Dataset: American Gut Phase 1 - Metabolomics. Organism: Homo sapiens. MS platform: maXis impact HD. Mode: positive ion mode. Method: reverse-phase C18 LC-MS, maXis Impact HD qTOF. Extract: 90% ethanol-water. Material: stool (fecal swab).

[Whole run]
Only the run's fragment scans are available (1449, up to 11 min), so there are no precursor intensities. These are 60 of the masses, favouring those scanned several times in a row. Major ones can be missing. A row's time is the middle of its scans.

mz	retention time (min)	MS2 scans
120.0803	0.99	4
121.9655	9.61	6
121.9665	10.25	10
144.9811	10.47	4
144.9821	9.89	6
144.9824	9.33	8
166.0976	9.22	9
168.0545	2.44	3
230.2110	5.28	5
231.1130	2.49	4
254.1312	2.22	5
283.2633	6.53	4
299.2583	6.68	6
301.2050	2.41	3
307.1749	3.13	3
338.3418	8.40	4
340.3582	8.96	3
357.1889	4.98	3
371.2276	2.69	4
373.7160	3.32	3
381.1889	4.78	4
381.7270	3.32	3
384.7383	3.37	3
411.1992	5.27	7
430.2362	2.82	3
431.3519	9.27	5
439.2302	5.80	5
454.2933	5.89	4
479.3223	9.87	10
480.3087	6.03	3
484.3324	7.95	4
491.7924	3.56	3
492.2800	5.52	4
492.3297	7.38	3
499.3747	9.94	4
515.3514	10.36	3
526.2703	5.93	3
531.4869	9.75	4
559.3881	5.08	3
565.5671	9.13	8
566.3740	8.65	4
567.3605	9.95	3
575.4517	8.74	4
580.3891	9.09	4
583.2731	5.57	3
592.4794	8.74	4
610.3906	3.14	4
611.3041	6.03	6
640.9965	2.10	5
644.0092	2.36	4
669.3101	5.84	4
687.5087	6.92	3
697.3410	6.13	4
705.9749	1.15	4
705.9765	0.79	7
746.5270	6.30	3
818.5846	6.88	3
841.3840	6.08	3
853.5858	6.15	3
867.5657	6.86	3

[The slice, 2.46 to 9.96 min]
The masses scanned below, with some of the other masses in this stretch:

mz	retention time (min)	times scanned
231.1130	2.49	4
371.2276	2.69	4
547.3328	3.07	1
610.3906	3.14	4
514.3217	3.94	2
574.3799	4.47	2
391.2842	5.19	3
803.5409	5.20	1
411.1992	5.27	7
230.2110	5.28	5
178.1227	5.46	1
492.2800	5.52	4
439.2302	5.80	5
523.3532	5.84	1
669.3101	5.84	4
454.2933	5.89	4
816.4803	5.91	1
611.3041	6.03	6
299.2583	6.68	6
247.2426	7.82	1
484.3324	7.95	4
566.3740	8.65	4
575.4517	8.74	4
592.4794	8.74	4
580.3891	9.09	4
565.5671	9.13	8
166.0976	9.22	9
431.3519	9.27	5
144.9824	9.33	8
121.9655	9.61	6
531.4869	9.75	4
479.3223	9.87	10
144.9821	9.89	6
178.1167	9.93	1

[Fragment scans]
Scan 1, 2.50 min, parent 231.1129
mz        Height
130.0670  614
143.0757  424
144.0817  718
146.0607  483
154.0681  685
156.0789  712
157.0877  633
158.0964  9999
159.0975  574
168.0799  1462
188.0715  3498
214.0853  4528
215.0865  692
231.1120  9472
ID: Tetrahydroharman-3-carboxylic acid, C13H14N2O2, [M+H]+, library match (level 2). SMILES CC1NC(C(=O)O)Cc2c1[nH]c1ccccc21. (Alkaloids and derivatives > Harmala alkaloids).
Peak formulas, by exact mass:
231.1120 = precursor
214.0853 = C13H12NO2+ (loss of NH3)
168.0799 = C12H10N+ (loss of CH5NO2)
158.0964 = C11H12N+ (loss of C2H3NO2)
146.0607 = C9H8NO+ (loss of C4H7NO)

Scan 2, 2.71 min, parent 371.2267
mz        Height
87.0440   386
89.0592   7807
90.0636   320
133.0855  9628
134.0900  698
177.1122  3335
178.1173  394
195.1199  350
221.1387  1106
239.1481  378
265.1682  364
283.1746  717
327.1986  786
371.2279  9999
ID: The ion is C16H35O9+. Confidence 0.99. Class: Organooxygen compounds.
Peak formulas, by exact mass:
371.2279 = precursor
327.1986 = C14H31O8+ (loss of C2H4O)
283.1746 = C12H27O7+ (loss of C4H8O2)
221.1387 = C10H21O5+
177.1122 = C8H17O4+
133.0855 = C6H13O3+
89.0592 = C4H9O2+
87.0440 = C4H7O2+

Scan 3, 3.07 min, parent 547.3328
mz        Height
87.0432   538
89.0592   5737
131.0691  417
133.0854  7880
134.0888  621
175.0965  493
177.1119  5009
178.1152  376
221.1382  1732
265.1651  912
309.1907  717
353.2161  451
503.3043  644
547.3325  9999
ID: The ion is C24H51O13+. Confidence 0.99. Class: Organooxygen compounds.
Peak formulas, by exact mass:
547.3325 = precursor
503.3043 = C22H47O12+ (loss of C2H4O)
353.2161 = C16H33O8+
309.1907 = C14H29O7+
265.1651 = C12H25O6+
221.1382 = C10H21O5+
177.1119 = C8H17O4+
175.0965 = C8H15O4+
133.0854 = C6H13O3+
131.0691 = C6H11O3+
89.0592 = C4H9O2+
87.0432 = C4H7O2+

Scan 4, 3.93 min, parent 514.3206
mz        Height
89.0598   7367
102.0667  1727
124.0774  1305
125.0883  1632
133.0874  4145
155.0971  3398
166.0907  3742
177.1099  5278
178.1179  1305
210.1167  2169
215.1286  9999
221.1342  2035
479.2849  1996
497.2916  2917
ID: The ion is C23H48NO11+. Confidence 0.95.
Peak formulas, by exact mass:
497.2916 = C23H45O11+ (loss of NH3)
479.2849 = C23H43O10+ (loss of H2O + NH3)
215.1286 = C11H19O4+
89.0598 = C4H9O2+

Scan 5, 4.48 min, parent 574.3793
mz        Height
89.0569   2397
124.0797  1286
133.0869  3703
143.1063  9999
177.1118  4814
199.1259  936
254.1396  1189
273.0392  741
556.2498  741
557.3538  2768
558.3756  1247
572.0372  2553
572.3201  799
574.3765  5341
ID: The ion is C26H56NO12+. Confidence 0.93.
Peak formulas, by exact mass:
574.3765 = precursor
557.3538 = C26H53O12+ (loss of NH3)
254.1396 = C13H20NO4+
177.1118 = C8H17O4+
143.1063 = C8H15O2+

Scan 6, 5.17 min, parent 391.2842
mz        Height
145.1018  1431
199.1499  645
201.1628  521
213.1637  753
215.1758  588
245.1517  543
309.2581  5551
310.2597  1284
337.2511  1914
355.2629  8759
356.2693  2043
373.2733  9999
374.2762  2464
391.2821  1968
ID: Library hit: 12-Ketolithocholic acid; C24H38O4; [M+H]+; CC(CCC(=O)O)C1CCC2C3CCC4CC(O)CCC4(C)C3CC(=O)C12C.
Peak formulas, by exact mass:
391.2821 = precursor
373.2733 = C24H37O3+ (loss of H2O)
356.2693 = C24H36O2+•
355.2629 = C24H35O2+ (loss of 2 H2O)
337.2511 = C24H33O+ (loss of 3 H2O)
309.2581 = C23H33+
245.1517 = C16H21O2+
213.1637 = C16H21+
201.1628 = C15H21+
145.1018 = C11H13+

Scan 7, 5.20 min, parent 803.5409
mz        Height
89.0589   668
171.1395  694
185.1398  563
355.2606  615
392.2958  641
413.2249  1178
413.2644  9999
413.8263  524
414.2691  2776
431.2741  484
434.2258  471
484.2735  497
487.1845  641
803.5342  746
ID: Appears at about the same time as scan 6, and together they fit one molecule, C24H38O4, as [M+H]+ there and [2M+Na]+ here. So this ion is probably C48H76NaO8+.
Peak formulas, by exact mass:
803.5342 = precursor
413.2644 = C24H38NaO4+

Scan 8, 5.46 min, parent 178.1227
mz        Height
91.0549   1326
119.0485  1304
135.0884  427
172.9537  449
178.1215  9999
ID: The ion is C11H16NO+. Confidence 1.00.
Peak formulas, by exact mass:
178.1215 = precursor
119.0485 = C8H7O+ (loss of C3H9N)
91.0549 = C7H7+ (loss of C4H9NO)

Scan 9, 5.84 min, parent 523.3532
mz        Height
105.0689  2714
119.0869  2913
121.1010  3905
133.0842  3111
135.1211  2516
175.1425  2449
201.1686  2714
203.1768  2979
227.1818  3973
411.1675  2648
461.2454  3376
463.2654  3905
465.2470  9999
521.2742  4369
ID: By mass alone: 121.1010 C9H13+, 105.0689 C8H9+.

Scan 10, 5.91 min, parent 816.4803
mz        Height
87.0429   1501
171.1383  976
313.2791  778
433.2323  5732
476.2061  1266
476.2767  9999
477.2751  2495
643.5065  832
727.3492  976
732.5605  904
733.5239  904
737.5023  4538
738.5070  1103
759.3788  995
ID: By mass alone: 171.1383 C10H19O2+, 87.0429 C4H7O2+.

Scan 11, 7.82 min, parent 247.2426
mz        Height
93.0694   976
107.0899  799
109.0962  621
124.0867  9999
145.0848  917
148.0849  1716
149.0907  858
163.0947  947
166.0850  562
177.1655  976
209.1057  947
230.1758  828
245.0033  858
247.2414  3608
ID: Best ion formula, uncertain: C18H31+. This scan alone may not settle the call. Much of the strong signal is not assigned to this ion.

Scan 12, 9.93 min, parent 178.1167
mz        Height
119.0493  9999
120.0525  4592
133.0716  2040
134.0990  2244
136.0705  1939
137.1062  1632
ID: Precursor loses C3H6 to 136.0705.

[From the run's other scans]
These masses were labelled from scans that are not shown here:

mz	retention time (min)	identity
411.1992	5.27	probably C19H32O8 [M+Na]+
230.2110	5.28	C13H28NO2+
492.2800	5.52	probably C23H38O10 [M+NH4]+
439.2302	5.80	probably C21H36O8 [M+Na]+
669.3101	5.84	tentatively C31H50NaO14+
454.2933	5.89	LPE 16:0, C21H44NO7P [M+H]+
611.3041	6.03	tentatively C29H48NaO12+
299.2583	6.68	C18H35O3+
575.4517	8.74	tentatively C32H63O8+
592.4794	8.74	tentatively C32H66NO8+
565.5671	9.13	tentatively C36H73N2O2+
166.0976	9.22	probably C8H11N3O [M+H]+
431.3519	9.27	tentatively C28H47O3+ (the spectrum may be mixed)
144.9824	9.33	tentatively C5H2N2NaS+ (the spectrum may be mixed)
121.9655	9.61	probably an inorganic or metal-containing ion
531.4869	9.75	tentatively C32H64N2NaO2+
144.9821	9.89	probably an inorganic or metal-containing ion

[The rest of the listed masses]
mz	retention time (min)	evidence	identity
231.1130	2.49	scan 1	putatively Tetrahydroharman-3-carboxylic acid, C13H14N2O2 [M+H]+
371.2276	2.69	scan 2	C16H35O9+
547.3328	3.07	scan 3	C24H51O13+
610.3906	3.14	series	likely a PEG-type polymer or detergent, one of a series 44.026 Da apart in neutral mass
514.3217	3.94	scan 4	C23H48NO11+
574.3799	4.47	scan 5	C26H56NO12+
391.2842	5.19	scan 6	putatively 12-Ketolithocholic acid, C24H38O4 [M+H]+
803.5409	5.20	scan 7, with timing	probably [2M+Na]+ of the molecule that gives 391.2842 (putatively 12-Ketolithocholic acid)
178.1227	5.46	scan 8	C11H16NO+
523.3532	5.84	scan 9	not assigned
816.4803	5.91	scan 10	not assigned
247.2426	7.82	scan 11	tentatively C18H31+ (the spectrum may be mixed)
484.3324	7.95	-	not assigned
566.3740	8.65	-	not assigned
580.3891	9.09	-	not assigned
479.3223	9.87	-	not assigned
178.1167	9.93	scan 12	not assigned

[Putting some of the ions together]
- At 5.19 min, 2 masses probably come from one molecule, putatively 12-Ketolithocholic acid (C24H38O4): 391.2842 [M+H]+ and 803.5409 [2M+Na]+.